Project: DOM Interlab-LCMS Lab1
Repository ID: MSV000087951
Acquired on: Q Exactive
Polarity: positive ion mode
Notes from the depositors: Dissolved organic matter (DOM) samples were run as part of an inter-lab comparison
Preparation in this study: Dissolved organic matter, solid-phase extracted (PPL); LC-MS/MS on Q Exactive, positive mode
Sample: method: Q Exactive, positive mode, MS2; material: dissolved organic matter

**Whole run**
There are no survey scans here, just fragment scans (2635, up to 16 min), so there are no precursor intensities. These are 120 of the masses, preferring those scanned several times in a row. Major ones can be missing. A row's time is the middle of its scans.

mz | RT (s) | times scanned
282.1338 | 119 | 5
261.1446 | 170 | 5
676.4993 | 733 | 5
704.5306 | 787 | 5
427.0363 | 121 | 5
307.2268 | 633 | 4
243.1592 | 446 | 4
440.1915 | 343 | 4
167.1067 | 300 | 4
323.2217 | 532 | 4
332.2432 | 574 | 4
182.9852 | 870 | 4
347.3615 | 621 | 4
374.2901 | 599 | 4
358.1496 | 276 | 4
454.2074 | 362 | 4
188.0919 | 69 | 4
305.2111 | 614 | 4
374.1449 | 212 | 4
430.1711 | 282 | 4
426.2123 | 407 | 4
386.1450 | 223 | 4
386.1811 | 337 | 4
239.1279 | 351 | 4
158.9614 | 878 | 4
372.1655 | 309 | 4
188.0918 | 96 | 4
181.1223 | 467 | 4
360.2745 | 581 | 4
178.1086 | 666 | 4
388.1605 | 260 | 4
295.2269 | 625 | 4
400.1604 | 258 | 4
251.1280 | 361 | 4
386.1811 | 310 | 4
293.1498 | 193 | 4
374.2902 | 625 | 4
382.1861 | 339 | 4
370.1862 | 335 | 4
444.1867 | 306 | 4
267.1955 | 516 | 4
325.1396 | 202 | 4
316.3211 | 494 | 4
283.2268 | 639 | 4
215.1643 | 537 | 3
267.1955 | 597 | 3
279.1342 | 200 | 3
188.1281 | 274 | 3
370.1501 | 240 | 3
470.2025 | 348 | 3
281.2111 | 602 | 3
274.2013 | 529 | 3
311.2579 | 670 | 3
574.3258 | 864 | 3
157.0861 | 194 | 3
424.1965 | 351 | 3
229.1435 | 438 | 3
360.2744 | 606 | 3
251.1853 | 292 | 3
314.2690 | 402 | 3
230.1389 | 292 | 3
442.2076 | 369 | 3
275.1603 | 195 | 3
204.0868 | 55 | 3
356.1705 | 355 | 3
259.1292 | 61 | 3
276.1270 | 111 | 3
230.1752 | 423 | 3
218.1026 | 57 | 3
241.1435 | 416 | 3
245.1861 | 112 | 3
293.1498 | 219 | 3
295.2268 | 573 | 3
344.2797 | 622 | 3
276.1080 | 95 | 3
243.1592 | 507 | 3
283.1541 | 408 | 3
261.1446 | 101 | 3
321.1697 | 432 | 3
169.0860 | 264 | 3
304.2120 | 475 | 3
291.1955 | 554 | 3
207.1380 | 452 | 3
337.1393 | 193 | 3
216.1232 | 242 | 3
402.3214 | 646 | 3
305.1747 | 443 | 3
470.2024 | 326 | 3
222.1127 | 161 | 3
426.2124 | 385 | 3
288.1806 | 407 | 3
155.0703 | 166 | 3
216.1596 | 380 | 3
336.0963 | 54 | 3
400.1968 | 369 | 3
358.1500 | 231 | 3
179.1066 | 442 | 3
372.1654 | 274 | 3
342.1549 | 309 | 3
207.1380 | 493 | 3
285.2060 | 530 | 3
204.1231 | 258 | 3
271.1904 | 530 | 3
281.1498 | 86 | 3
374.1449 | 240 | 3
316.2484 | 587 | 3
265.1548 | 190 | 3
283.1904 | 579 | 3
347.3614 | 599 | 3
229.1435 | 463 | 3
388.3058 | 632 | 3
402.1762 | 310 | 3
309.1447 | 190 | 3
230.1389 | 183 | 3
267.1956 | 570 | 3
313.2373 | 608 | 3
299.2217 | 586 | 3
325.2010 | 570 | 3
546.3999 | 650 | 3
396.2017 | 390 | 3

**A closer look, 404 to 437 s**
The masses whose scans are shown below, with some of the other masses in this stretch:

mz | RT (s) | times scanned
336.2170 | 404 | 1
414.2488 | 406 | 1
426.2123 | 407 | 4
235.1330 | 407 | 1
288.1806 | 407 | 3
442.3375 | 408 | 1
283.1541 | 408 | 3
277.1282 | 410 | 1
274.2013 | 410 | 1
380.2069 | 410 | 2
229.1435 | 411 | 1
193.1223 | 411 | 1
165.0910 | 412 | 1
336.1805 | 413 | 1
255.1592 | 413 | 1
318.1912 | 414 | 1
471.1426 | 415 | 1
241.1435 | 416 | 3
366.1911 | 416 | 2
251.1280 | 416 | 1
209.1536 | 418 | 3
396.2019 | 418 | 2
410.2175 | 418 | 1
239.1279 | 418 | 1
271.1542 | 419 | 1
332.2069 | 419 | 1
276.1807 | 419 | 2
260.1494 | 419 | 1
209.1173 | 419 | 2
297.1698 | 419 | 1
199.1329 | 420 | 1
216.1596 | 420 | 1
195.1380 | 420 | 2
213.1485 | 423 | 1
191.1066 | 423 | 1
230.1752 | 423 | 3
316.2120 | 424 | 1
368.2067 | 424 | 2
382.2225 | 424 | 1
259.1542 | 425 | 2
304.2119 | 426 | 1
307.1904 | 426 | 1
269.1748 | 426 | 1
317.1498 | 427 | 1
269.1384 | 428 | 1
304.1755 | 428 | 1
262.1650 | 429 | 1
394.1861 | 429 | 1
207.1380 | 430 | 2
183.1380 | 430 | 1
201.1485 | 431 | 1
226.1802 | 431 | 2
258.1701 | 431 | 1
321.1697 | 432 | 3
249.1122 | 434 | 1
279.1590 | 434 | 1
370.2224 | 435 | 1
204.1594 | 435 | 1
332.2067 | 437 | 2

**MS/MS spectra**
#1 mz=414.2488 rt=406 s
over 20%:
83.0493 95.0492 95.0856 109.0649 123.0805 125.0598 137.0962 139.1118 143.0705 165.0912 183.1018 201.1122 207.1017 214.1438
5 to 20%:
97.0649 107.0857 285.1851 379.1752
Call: Likely formula C21H35NO7 ([M+H]+, ion C21H36NO7+).
Peak formulas, by exact mass: 285.1851 C19H25O2+; 214.1438 C11H20NO3+; 207.1017 C12H15O3+; 201.1122 C10H17O4+; 183.1018 C10H15O3+; 165.0912 C10H13O2+; 143.0705 C7H11O3+; 139.1118 C9H15O+; 137.0962 C9H13O+; 125.0598 C7H9O2+; 123.0805 C8H11O+; 109.0649 C7H9O+; 107.0857 C8H11+; 97.0649 C6H9O+; 95.0856 C7H11+; 95.0492 C6H7O+; 83.0493 C5H7O+

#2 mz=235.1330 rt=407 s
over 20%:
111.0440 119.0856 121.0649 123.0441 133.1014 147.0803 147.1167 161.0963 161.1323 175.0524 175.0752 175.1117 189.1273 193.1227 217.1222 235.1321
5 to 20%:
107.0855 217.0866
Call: The ion is C14H19O3+.
Peak formulas, by exact mass: 235.1321 C14H19O3+ precursor; 217.1222 C14H17O2+ (H2O lost); 193.1227 C12H17O2+ (C2H2O lost); 189.1273 C13H17O+ (CH2O2 lost); 175.1117 C12H15O+ (C2H4O2 lost); 175.0752 C11H11O2+ (C3H8O lost); 161.1323 C12H17+ (C2H2O3 lost); 161.0963 C11H13O+ (C3H6O2 lost); 147.1167 C11H15+ (C3H4O3 lost); 147.0803 C10H11O+ (C4H8O2 lost); 133.1014 C10H13+ (C4H6O3 lost); 123.0441 C7H7O2+ (C7H12O lost); 121.0649 C8H9O+ (C6H10O2 lost); 119.0856 C9H11+ (C5H8O3 lost); 111.0440 C6H7O2+ (C8H12O lost); 107.0855 C8H11+ (C6H8O3 lost)

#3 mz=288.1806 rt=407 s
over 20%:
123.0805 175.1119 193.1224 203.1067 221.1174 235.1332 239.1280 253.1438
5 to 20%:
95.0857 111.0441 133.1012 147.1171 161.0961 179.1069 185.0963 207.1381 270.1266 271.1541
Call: The ion is C14H26NO5+.
Peak formulas, by exact mass: 271.1541 C14H23O5+ (NH3 lost); 253.1438 C14H21O4+ (H2O + NH3 lost); 239.1280 C13H19O4+; 235.1332 C14H19O3+ (2 H2O + NH3 lost); 221.1174 C13H17O3+; 207.1381 C13H19O2+; 203.1067 C13H15O2+; 193.1224 C12H17O2+; 185.0963 C13H13O+; 179.1069 C11H15O2+; 175.1119 C12H15O+; 161.0961 C11H13O+; 147.1171 C11H15+; 133.1012 C10H13+; 123.0805 C8H11O+ (C6H15NO4 lost); 111.0441 C6H7O2+ (C8H19NO3 lost); 95.0857 C7H11+ (C7H15NO5 lost)

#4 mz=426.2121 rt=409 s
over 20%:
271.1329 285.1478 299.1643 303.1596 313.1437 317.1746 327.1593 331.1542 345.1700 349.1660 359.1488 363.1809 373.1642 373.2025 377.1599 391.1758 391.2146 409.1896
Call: Likely formula C21H28O8 ([M+NH4]+, ion C21H32NO8+).
Peak formulas, by exact mass: 391.1758 C21H27O7+ (H2O + NH3 lost); 377.1599 C20H25O7+; 373.1642 C21H25O6+ (2 H2O + NH3 lost); 363.1809 C20H27O6+ (CH5NO2 lost); 359.1488 C20H23O6+; 345.1700 C20H25O5+; 331.1542 C19H23O5+; 327.1593 C20H23O4+; 317.1746 C19H25O4+ (C2H7NO4 lost); 313.1437 C19H21O4+; 303.1596 C18H23O4+ (C3H9NO4 lost); 299.1643 C19H23O3+; 285.1478 C18H21O3+

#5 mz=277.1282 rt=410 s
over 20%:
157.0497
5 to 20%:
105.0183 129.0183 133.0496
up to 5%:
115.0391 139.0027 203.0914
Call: [M+H]+, C12H20O7, CCOC(=O)CC(O)(CC(=O)OCC)C(=O)OCC, Triethyl citrate [level 2].
Peak formulas, by exact mass: 203.0914 C9H15O5+ (C3H6O2 lost); 157.0497 C7H9O4+ (C5H12O3 lost); 133.0496 C5H9O4+ (C7H12O3 lost); 129.0183 C5H5O4+ (C7H16O3 lost); 115.0391 C5H7O3+ (C7H14O4 lost); 105.0183 C3H5O4+ (C9H16O3 lost)

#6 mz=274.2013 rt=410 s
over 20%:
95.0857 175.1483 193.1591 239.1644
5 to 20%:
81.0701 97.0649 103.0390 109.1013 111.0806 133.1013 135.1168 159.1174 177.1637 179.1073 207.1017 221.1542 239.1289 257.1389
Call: Likely formula C14H24O4 ([M+NH4]+, ion C14H28NO4+).
Peak formulas, by exact mass: 239.1644 C14H23O3+ (H2O + NH3 lost); 221.1542 C14H21O2+ (2 H2O + NH3 lost); 193.1591 C13H21O+; 179.1073 C11H15O2+; 177.1637 C13H21+; 175.1483 C13H19+; 159.1174 C12H15+; 135.1168 C10H15+; 133.1013 C10H13+; 111.0806 C7H11O+ (C7H17NO3 lost); 109.1013 C8H13+ (C6H15NO4 lost); 103.0390 C4H7O3+ (C10H21NO lost); 97.0649 C6H9O+ (C8H19NO3 lost); 95.0857 C7H11+ (C7H17NO4 lost); 81.0701 C6H9+ (C8H19NO4 lost)

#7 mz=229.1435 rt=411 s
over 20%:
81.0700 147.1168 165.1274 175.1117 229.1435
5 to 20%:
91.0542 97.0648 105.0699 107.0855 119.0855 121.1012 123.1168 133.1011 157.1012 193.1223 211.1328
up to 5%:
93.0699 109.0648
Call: Tentative: FA 12:2;O2 (C12H20O4, [M+H]+).
Peak formulas, by exact mass: 229.1435 C12H21O4+ precursor; 193.1223 C12H17O2+ (2 H2O lost); 175.1117 C12H15O+ (3 H2O lost); 165.1274 C11H17O+ (CH2O2 + H2O lost); 157.1012 C12H13+; 147.1168 C11H15+; 133.1011 C10H13+; 123.1168 C9H15+ (C3H6O4 lost); 119.0855 C9H11+; 109.0648 C7H9O+ (C5H12O3 lost); 107.0855 C8H11+ (C4H10O4 lost); 105.0699 C8H9+; 97.0648 C6H9O+ (C6H12O3 lost); 93.0699 C7H9+ (C5H12O4 lost); 91.0542 C7H7+; 81.0700 C6H9+ (C6H12O4 lost)

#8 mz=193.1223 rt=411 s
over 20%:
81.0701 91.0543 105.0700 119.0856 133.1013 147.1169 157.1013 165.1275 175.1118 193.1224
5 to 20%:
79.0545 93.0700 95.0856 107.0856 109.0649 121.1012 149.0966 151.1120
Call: Comes out with scan 7, and together they fit one molecule, C12H20O4, as [M+H]+ there and [M+H-2H2O]+ here. So this ion is probably C12H17O2+.
Peak formulas, by exact mass: 193.1224 C12H17O2+ precursor; 175.1118 C12H15O+ (H2O lost); 165.1275 C11H17O+ (CO lost); 157.1013 C12H13+ (2 H2O lost); 151.1120 C10H15O+ (C2H2O lost); 149.0966 C10H13O+ (C2H4O lost); 147.1169 C11H15+ (CH2O2 lost); 133.1013 C10H13+ (C2H4O2 lost); 119.0856 C9H11+ (C3H6O2 lost); 109.0649 C7H9O+ (C5H8O lost); 107.0856 C8H11+ (C4H6O2 lost); 105.0700 C8H9+ (C4H8O2 lost); 95.0856 C7H11+ (C5H6O2 lost); 93.0700 C7H9+ (C5H8O2 lost); 91.0543 C7H7+ (C5H10O2 lost); 81.0701 C6H9+ (C6H8O2 lost); 79.0545 C6H7+ (C6H10O2 lost)

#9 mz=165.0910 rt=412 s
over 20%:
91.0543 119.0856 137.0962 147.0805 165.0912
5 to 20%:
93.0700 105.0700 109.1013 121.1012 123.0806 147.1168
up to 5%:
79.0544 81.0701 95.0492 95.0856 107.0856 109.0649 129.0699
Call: The ion is C10H13O2+.
Peak formulas, by exact mass: 165.0912 C10H13O2+ precursor; 147.0805 C10H11O+ (H2O lost); 137.0962 C9H13O+ (CO lost); 123.0806 C8H11O+ (C2H2O lost); 119.0856 C9H11+ (CH2O2 lost); 109.1013 C8H13+ (C2O2 lost); 105.0700 C8H9+ (C2H4O2 lost); 95.0856 C7H11+ (C3H2O2 lost); 93.0700 C7H9+ (C3H4O2 lost); 91.0543 C7H7+ (C3H6O2 lost); 81.0701 C6H9+ (C4H4O2 lost)

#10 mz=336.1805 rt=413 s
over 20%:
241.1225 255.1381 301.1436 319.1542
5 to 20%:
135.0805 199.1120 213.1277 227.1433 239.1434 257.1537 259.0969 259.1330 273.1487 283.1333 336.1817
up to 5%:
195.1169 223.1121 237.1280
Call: The ion is C18H26NO5+.
Peak formulas, by exact mass: 336.1817 C18H26NO5+ precursor; 319.1542 C18H23O5+ (NH3 lost); 301.1436 C18H21O4+ (H2O + NH3 lost); 283.1333 C18H19O3+ (2 H2O + NH3 lost); 273.1487 C17H21O3+ (CH5NO2 lost); 259.1330 C16H19O3+ (C2H7NO2 lost); 259.0969 C15H15O4+; 257.1537 C17H21O2+ (CH5NO3 lost); 255.1381 C17H19O2+; 241.1225 C16H17O2+; 239.1434 C17H19O+; 237.1280 C17H17O+; 227.1433 C16H19O+ (C2H7NO4 lost); 213.1277 C15H17O+ (C3H9NO4 lost); 199.1120 C14H15O+ (C4H11NO4 lost); 135.0805 C9H11O+

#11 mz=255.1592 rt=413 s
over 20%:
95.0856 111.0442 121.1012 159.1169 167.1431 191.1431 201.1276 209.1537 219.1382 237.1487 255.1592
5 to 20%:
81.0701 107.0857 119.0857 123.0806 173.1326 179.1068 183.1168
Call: Likely formula C14H22O4 ([M+H]+, ion C14H23O4+).
Peak formulas, by exact mass: 255.1592 C14H23O4+ precursor; 237.1487 C14H21O3+ (H2O lost); 219.1382 C14H19O2+ (2 H2O lost); 209.1537 C13H21O2+ (CH2O2 lost); 201.1276 C14H17O+ (3 H2O lost); 191.1431 C13H19O+ (CH2O2 + H2O lost); 183.1168 C14H15+; 179.1068 C11H15O2+ (C3H8O2 lost); 173.1326 C13H17+; 167.1431 C11H19O+ (C3H4O3 lost); 159.1169 C12H15+; 123.0806 C8H11O+ (C6H12O3 lost); 119.0857 C9H11+ (C5H12O4 lost); 111.0442 C6H7O2+ (C8H16O2 lost); 107.0857 C8H11+ (C6H12O4 lost); 95.0856 C7H11+ (C7H12O4 lost); 81.0701 C6H9+ (C8H14O4 lost)

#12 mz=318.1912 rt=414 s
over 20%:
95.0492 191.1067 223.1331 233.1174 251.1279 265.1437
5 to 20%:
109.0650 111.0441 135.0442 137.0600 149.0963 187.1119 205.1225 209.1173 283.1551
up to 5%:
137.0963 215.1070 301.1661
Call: The ion is C15H28NO6+.
Peak formulas, by exact mass: 283.1551 C15H23O5+ (H2O + NH3 lost); 265.1437 C15H21O4+ (2 H2O + NH3 lost); 251.1279 C14H19O4+; 233.1174 C14H17O3+; 223.1331 C13H19O3+; 215.1070 C14H15O2+; 209.1173 C12H17O3+; 205.1225 C13H17O2+; 191.1067 C12H15O2+; 187.1119 C13H15O+; 149.0963 C10H13O+; 137.0963 C9H13O+ (C6H15NO5 lost); 137.0600 C8H9O2+; 135.0442 C8H7O2+; 111.0441 C6H7O2+; 109.0650 C7H9O+; 95.0492 C6H7O+

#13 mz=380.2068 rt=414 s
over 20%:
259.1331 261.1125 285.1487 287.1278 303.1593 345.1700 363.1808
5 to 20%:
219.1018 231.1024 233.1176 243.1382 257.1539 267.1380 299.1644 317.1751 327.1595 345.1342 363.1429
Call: Likely formula C20H26O6 ([M+NH4]+, ion C20H30NO6+).
Peak formulas, by exact mass: 363.1808 C20H27O6+ (NH3 lost); 345.1700 C20H25O5+ (H2O + NH3 lost); 327.1595 C20H23O4+ (2 H2O + NH3 lost); 317.1751 C19H25O4+ (CH5NO2 lost); 303.1593 C18H23O4+ (C2H7NO2 lost); 299.1644 C19H23O3+; 287.1278 C17H19O4+; 285.1487 C18H21O3+; 267.1380 C18H19O2+; 261.1125 C15H17O4+ (C5H13NO2 lost); 259.1331 C16H19O3+ (C4H11NO3 lost); 257.1539 C17H21O2+ (C3H9NO4 lost); 243.1382 C16H19O2+ (C4H11NO4 lost); 233.1176 C14H17O3+ (C6H13NO3 lost); 231.1024 C14H15O3+ (C6H15NO3 lost); 219.1018 C13H15O3+ (C7H15NO3 lost)

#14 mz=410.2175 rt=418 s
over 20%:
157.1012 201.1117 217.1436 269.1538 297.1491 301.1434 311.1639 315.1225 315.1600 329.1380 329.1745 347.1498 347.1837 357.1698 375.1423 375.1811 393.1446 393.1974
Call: Likely formula C21H28O7 ([M+NH4]+, ion C21H32NO7+). Likely class: Prenol lipids.
Peak formulas, by exact mass: 375.1811 C21H27O6+ (H2O + NH3 lost); 357.1698 C21H25O5+ (2 H2O + NH3 lost); 347.1498 C19H23O6+; 329.1745 C20H25O4+; 329.1380 C19H21O5+; 315.1600 C19H23O4+; 315.1225 C18H19O5+; 311.1639 C20H23O3+; 301.1434 C18H21O4+; 297.1491 C19H21O3+; 269.1538 C18H21O2+; 217.1436 C11H21O4+ (C10H11NO3 lost); 201.1117 C10H17O4+; 157.1012 C12H13+

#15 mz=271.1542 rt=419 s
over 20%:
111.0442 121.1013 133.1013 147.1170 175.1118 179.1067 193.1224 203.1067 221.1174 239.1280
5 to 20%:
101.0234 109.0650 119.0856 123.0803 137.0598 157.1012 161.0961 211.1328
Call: Likely formula C14H22O5 ([M+H]+, ion C14H23O5+).
Peak formulas, by exact mass: 239.1280 C13H19O4+ (CH4O lost); 221.1174 C13H17O3+; 211.1328 C12H19O3+ (C2H4O2 lost); 203.1067 C13H15O2+; 193.1224 C12H17O2+ (C2H6O3 lost); 179.1067 C11H15O2+ (C3H8O3 lost); 175.1118 C12H15O+; 161.0961 C11H13O+; 157.1012 C12H13+; 147.1170 C11H15+ (C3H8O5 lost); 137.0598 C8H9O2+ (C6H14O3 lost); 133.1013 C10H13+ (C4H10O5 lost); 123.0803 C8H11O+ (C6H12O4 lost); 119.0856 C9H11+ (C5H12O5 lost); 111.0442 C6H7O2+ (C8H16O3 lost); 109.0650 C7H9O+ (C7H14O4 lost); 101.0234 C4H5O3+ (C10H18O2 lost)

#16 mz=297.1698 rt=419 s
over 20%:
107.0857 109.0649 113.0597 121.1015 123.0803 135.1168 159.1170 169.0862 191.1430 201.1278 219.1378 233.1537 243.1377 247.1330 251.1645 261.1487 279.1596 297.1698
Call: The ion is C16H25O5+.
Peak formulas, by exact mass: 297.1698 C16H25O5+ precursor; 279.1596 C16H23O4+ (H2O lost); 261.1487 C16H21O3+ (2 H2O lost); 251.1645 C15H23O3+ (CH2O2 lost); 247.1330 C15H19O3+; 243.1377 C16H19O2+ (3 H2O lost); 233.1537 C15H21O2+ (CH2O2 + H2O lost); 219.1378 C14H19O2+ (C2H6O3 lost); 201.1278 C14H17O+; 191.1430 C13H19O+ (C3H6O4 lost); 169.0862 C9H13O3+ (C7H12O2 lost); 159.1170 C12H15+ (C4H10O5 lost); 135.1168 C10H15+ (C6H10O5 lost); 123.0803 C8H11O+ (C8H14O4 lost); 113.0597 C6H9O2+ (C10H16O3 lost); 109.0649 C7H9O+ (C9H16O4 lost); 107.0857 C8H11+ (C8H14O5 lost)

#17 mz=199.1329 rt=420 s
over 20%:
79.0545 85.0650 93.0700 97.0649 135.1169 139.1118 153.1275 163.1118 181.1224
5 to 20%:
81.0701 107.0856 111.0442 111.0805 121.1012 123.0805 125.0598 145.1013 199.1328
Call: The ion is C11H19O3+.
Peak formulas, by exact mass: 199.1328 C11H19O3+ precursor; 181.1224 C11H17O2+ (H2O lost); 163.1118 C11H15O+ (2 H2O lost); 153.1275 C10H17O+ (CH2O2 lost); 145.1013 C11H13+ (3 H2O lost); 139.1118 C9H15O+ (C2H4O2 lost); 135.1169 C10H15+ (CH2O2 + H2O lost); 125.0598 C7H9O2+ (C4H10O lost); 123.0805 C8H11O+ (C3H8O2 lost); 111.0805 C7H11O+ (C4H8O2 lost); 111.0442 C6H7O2+ (C5H12O lost); 107.0856 C8H11+ (C3H8O3 lost); 97.0649 C6H9O+ (C5H10O2 lost); 93.0700 C7H9+ (C4H10O3 lost); 85.0650 C5H9O+ (C6H10O2 lost); 81.0701 C6H9+ (C5H10O3 lost); 79.0545 C6H7+ (C5H12O3 lost)

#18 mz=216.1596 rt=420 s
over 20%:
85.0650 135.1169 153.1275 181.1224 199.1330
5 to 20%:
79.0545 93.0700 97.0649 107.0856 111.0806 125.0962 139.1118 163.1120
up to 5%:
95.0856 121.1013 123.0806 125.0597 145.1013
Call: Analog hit: gamma-Octanolactone | CCCCC1CCC(=O)O1 | [M+NH4]+ | delta +56.0262 | +C3H4O. That gives C11H18O3 ([M+NH4]+). The link is tentative.
Peak formulas, by exact mass: 199.1330 C11H19O3+ (NH3 lost); 181.1224 C11H17O2+ (H2O + NH3 lost); 163.1120 C11H15O+ (2 H2O + NH3 lost); 153.1275 C10H17O+ (CH5NO2 lost); 139.1118 C9H15O+ (C2H7NO2 lost); 125.0962 C8H13O+ (C3H9NO2 lost); 123.0806 C8H11O+; 111.0806 C7H11O+ (C4H11NO2 lost); 107.0856 C8H11+; 85.0650 C5H9O+ (C6H13NO2 lost); 79.0545 C6H7+

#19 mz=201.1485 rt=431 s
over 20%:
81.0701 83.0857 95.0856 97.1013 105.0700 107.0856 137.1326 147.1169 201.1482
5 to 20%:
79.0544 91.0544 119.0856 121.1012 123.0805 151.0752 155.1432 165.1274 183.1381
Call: Level 3: related to the [M+H-H2O]+ ion of Brassylic acid, O=C(O)CCCCCCCCCCCC(=O)O, with -C2H2 (-26.0157 Da). That gives C11H21O3+. The link is tentative.
Peak formulas, by exact mass: 201.1482 C11H21O3+ precursor; 183.1381 C11H19O2+ (H2O lost); 165.1274 C11H17O+ (2 H2O lost); 155.1432 C10H19O+ (CH2O2 lost); 147.1169 C11H15+ (3 H2O lost); 137.1326 C10H17+ (CH2O2 + H2O lost); 119.0856 C9H11+; 107.0856 C8H11+; 105.0700 C8H9+; 97.1013 C7H13+ (C4H8O3 lost); 95.0856 C7H11+ (C4H10O3 lost); 91.0544 C7H7+; 83.0857 C6H11+ (C5H10O3 lost); 81.0701 C6H9+ (C5H12O3 lost); 79.0544 C6H7+

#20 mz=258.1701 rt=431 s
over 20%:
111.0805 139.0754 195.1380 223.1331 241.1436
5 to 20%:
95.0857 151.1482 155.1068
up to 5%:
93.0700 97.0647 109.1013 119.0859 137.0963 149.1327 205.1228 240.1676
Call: The ion is C13H24NO4+.
Peak formulas, by exact mass: 241.1436 C13H21O4+ (NH3 lost); 223.1331 C13H19O3+ (H2O + NH3 lost); 195.1380 C12H19O2+ (CH5NO2 lost); 155.1068 C9H15O2+ (C4H9NO2 lost); 151.1482 C11H19+ (C2H5NO4 lost); 139.0754 C8H11O2+ (C5H13NO2 lost); 111.0805 C7H11O+ (C6H13NO3 lost); 109.1013 C8H13+ (C5H11NO4 lost); 95.0857 C7H11+ (C6H13NO4 lost)

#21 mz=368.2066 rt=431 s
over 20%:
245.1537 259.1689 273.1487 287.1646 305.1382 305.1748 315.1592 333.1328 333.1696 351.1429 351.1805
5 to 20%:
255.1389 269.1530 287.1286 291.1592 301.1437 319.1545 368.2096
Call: Likely formula C19H26O6 ([M+NH4]+, ion C19H30NO6+).
Peak formulas, by exact mass: 368.2096 C19H30NO6+ precursor; 351.1805 C19H27O6+ (NH3 lost); 333.1696 C19H25O5+ (H2O + NH3 lost); 319.1545 C18H23O5+; 315.1592 C19H23O4+ (2 H2O + NH3 lost); 305.1748 C18H25O4+ (CH5NO2 lost); 305.1382 C17H21O5+; 301.1437 C18H21O4+; 291.1592 C17H23O4+ (C2H7NO2 lost); 287.1646 C18H23O3+; 287.1286 C17H19O4+; 273.1487 C17H21O3+; 269.1530 C18H21O2+; 259.1689 C17H23O2+ (C2H7NO4 lost); 255.1389 C17H19O2+; 245.1537 C16H21O2+ (C3H9NO4 lost)

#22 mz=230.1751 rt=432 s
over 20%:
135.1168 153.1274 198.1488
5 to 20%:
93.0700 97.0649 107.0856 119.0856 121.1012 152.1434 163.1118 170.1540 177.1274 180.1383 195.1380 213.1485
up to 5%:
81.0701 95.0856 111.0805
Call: The ion is C12H24NO3+.
Peak formulas, by exact mass: 213.1485 C12H21O3+ (NH3 lost); 198.1488 C11H20NO2+ (CH4O lost); 195.1380 C12H19O2+ (H2O + NH3 lost); 180.1383 C11H18NO+; 177.1274 C12H17O+ (2 H2O + NH3 lost); 170.1540 C10H20NO+ (C2H4O2 lost); 163.1118 C11H15O+; 153.1274 C10H17O+ (C2H7NO2 lost); 152.1434 C10H18N+ (C2H6O3 lost); 135.1168 C10H15+; 119.0856 C9H11+; 111.0805 C7H11O+ (C5H13NO2 lost); 107.0856 C8H11+; 97.0649 C6H9O+ (C6H15NO2 lost); 95.0856 C7H11+ (C5H13NO3 lost); 93.0700 C7H9+; 81.0701 C6H9+ (C6H15NO3 lost)

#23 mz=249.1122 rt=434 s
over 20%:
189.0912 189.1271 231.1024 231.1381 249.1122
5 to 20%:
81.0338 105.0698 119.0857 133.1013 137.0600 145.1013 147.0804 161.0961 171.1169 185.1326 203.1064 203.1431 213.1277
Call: The ion is C14H17O4+.
Peak formulas, by exact mass: 249.1122 C14H17O4+ precursor; 231.1024 C14H15O3+ (H2O lost); 203.1064 C13H15O2+ (CH2O2 lost); 189.0912 C12H13O2+ (C2H4O2 lost); 171.1169 C13H15+ (CH2O4 lost); 161.0961 C11H13O+ (C3H4O3 lost); 147.0804 C10H11O+ (C4H6O3 lost); 145.1013 C11H13+ (C3H4O4 lost); 137.0600 C8H9O2+ (C6H8O2 lost); 133.1013 C10H13+ (C4H4O4 lost); 119.0857 C9H11+ (C5H6O4 lost); 105.0698 C8H9+ (C6H8O4 lost); 81.0338 C5H5O+ (C9H12O3 lost)

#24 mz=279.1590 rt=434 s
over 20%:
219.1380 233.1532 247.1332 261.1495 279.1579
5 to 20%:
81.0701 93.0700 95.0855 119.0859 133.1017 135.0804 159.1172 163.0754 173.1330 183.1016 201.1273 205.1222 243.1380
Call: The ion is C16H23O4+.
Peak formulas, by exact mass: 279.1579 C16H23O4+ precursor; 261.1495 C16H21O3+ (H2O lost); 247.1332 C15H19O3+ (CH4O lost); 243.1380 C16H19O2+ (2 H2O lost); 233.1532 C15H21O2+ (CH2O2 lost); 219.1380 C14H19O2+ (C2H4O2 lost); 205.1222 C13H17O2+ (C3H6O2 lost); 201.1273 C14H17O+ (C2H6O3 lost); 183.1016 C10H15O3+ (C6H8O lost); 173.1330 C13H17+ (C3H6O4 lost); 163.0754 C10H11O2+ (C6H12O2 lost); 159.1172 C12H15+ (C4H8O4 lost); 135.0804 C9H11O+ (C7H12O3 lost); 133.1017 C10H13+ (C6H10O4 lost); 119.0859 C9H11+ (C7H12O4 lost); 95.0855 C7H11+ (C9H12O4 lost); 93.0700 C7H9+ (C9H14O4 lost); 81.0701 C6H9+ (C10H14O4 lost)

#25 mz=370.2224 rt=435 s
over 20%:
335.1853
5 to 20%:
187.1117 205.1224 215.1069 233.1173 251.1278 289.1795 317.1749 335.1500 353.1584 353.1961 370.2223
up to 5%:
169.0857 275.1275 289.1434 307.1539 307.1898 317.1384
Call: Likely formula C19H28O6 ([M+NH4]+, ion C19H32NO6+).
Peak formulas, by exact mass: 370.2223 C19H32NO6+ precursor; 353.1961 C19H29O6+ (NH3 lost); 335.1853 C19H27O5+ (H2O + NH3 lost); 317.1749 C19H25O4+ (2 H2O + NH3 lost); 307.1539 C17H23O5+; 289.1795 C18H25O3+; 251.1278 C14H19O4+ (C5H13NO2 lost); 205.1224 C13H17O2+ (C6H15NO4 lost); 187.1117 C13H15O+; 169.0857 C9H13O3+

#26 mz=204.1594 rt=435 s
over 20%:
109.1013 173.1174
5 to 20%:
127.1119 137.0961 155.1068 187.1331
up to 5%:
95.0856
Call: The ion is C10H22NO3+.
Peak formulas, by exact mass: 187.1331 C10H19O3+ (NH3 lost); 173.1174 C9H17O3+ (CH5N lost); 155.1068 C9H15O2+; 137.0961 C9H13O+; 127.1119 C8H15O+ (C2H7NO2 lost); 109.1013 C8H13+

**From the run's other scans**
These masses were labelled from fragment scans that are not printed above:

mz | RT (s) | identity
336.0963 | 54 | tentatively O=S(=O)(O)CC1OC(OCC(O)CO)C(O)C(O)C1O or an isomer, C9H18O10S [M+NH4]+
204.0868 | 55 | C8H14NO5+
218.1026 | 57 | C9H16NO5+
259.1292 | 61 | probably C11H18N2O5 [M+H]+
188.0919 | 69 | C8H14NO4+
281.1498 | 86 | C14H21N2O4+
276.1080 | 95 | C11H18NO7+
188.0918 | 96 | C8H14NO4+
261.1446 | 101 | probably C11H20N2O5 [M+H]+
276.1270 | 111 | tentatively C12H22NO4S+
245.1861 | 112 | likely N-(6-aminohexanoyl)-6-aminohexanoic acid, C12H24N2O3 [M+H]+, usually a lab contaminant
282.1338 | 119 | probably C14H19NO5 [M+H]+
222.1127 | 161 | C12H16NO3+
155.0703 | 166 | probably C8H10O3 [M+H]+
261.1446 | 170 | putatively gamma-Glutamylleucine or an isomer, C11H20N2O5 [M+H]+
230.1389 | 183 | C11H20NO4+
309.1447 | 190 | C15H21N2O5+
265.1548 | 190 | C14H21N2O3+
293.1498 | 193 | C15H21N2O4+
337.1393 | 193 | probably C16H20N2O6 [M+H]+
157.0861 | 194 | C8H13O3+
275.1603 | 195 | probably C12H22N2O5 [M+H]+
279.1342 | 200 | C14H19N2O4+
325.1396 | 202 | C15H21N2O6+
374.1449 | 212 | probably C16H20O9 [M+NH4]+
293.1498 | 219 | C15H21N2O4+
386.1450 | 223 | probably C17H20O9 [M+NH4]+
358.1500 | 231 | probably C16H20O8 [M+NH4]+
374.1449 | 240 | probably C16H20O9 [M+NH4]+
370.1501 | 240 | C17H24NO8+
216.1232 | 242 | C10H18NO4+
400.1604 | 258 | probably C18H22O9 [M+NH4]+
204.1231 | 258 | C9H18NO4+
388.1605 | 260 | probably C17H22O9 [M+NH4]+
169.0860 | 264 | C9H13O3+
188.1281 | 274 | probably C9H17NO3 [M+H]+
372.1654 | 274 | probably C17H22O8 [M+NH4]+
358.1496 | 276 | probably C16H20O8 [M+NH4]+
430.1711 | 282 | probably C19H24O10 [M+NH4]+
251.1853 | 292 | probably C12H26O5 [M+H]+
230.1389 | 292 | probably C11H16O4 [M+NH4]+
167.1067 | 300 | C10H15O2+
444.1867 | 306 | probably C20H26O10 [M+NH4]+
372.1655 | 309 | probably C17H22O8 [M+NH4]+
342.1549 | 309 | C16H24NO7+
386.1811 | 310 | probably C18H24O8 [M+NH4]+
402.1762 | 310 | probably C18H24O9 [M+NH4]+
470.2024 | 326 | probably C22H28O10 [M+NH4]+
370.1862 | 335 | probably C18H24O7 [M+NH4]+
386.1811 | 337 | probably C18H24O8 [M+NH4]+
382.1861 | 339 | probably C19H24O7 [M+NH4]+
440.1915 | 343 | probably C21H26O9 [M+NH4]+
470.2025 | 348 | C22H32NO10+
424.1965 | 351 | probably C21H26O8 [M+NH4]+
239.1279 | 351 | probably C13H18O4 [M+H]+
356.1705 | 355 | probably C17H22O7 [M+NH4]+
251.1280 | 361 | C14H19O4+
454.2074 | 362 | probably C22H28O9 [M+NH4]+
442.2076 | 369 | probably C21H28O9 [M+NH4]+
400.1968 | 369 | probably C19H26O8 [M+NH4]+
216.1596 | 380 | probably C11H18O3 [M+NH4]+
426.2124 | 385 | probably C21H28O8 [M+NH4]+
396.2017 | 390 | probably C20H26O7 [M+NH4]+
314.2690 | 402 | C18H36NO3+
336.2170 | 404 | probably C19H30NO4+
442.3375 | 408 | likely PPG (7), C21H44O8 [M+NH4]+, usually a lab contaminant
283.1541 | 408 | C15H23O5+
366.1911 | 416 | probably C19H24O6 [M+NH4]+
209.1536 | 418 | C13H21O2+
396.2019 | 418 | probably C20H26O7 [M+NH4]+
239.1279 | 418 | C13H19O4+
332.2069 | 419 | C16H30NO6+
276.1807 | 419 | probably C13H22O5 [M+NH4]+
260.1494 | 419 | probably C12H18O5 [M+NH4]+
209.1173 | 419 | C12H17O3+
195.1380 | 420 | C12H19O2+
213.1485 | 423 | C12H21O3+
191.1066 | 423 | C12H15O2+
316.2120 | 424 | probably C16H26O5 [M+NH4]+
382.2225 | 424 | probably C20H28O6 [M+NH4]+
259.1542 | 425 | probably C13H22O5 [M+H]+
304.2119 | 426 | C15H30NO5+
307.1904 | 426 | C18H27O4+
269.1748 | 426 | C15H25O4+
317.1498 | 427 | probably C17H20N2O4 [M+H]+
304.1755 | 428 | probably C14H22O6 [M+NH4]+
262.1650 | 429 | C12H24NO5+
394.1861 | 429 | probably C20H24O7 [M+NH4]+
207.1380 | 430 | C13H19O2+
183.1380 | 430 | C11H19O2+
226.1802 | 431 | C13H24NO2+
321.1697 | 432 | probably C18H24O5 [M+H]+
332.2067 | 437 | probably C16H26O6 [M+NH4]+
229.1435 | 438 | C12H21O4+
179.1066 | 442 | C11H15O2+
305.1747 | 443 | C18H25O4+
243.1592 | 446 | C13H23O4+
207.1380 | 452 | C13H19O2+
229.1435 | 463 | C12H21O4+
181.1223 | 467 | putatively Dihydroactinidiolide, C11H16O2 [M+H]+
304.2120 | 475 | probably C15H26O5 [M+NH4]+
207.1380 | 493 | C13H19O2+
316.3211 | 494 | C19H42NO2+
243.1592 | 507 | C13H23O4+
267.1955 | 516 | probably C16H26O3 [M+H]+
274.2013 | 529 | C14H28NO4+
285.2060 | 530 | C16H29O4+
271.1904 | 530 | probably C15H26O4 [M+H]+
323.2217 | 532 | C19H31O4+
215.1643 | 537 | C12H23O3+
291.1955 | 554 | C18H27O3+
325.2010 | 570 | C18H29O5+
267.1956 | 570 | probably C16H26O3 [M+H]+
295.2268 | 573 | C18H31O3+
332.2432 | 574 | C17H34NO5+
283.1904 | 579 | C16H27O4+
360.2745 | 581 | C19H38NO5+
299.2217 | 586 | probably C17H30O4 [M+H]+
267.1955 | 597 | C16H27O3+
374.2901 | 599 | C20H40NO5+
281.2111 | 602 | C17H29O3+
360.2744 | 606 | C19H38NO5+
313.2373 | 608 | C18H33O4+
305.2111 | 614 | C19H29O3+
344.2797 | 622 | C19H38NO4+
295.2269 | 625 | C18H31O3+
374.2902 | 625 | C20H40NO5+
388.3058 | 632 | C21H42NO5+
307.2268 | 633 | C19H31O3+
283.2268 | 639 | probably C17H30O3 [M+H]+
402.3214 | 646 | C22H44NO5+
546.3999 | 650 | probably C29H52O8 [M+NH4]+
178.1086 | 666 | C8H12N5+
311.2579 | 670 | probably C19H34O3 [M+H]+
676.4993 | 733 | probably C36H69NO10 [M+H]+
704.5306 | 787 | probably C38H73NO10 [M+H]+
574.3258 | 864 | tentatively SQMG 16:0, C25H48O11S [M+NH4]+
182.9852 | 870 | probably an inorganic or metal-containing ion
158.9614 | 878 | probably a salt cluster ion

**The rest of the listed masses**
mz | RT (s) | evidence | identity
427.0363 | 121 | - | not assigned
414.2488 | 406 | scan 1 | probably C21H35NO7 [M+H]+
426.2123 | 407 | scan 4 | probably C21H28O8 [M+NH4]+
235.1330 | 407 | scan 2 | C14H19O3+
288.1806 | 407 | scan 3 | C14H26NO5+
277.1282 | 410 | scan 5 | putatively Triethyl citrate, C12H20O7 [M+H]+, usually a lab contaminant
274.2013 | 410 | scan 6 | probably C14H24O4 [M+NH4]+
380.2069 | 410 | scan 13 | probably C20H26O6 [M+NH4]+
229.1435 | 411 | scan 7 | tentatively FA 12:2;O2 or an isomer, C12H20O4 [M+H]+
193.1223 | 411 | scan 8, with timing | probably [M+H-2H2O]+ of the molecule that gives 229.1435 (tentatively FA 12:2;O2 or an isomer)
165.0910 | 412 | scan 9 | C10H13O2+
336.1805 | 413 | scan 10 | C18H26NO5+
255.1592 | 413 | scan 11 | probably C14H22O4 [M+H]+
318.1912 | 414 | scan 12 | C15H28NO6+
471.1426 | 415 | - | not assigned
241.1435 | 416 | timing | probably [M+H-H2O]+ of the molecule that gives 276.1807 (C13H22O5)
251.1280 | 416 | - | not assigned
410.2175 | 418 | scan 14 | probably C21H28O7 [M+NH4]+
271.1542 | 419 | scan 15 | probably C14H22O5 [M+H]+
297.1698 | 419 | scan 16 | C16H25O5+
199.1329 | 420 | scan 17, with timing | probably [M+H]+ of the molecule that gives 216.1596 (C11H18O3)
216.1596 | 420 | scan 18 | probably C11H18O3 [M+NH4]+
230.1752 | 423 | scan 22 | C12H24NO3+
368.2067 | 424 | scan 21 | probably C19H26O6 [M+NH4]+
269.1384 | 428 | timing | probably [M+H-H2O]+ of the molecule that gives 304.1755 (C14H22O6)
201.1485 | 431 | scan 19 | C11H21O3+
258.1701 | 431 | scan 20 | C13H24NO4+
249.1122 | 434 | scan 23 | C14H17O4+
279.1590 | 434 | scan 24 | C16H23O4+
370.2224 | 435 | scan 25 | probably C19H28O6 [M+NH4]+
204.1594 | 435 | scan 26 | C10H22NO3+
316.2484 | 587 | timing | probably [M+NH4]+ of the molecule that gives 299.2217 (C17H30O4)
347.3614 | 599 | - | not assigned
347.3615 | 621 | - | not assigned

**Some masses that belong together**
- At 411 s, 2 masses probably come from one molecule, tentatively FA 12:2;O2 or an isomer (C12H20O4): 229.1435 [M+H]+ and 193.1223 [M+H-2H2O]+.
- At 419 s, 2 masses probably come from one molecule, C13H22O5: 276.1807 [M+NH4]+ and 241.1435 [M+H-H2O]+.
- At 420 s, 2 masses probably come from one molecule, C11H18O3: 216.1596 [M+NH4]+ and 199.1329 [M+H]+.
- At 428 s, 2 masses probably come from one molecule, C14H22O6: 304.1755 [M+NH4]+ and 269.1384 [M+H-H2O]+.
- At 586 s, 2 masses probably come from one molecule, C17H30O4: 299.2217 [M+H]+ and 316.2484 [M+NH4]+.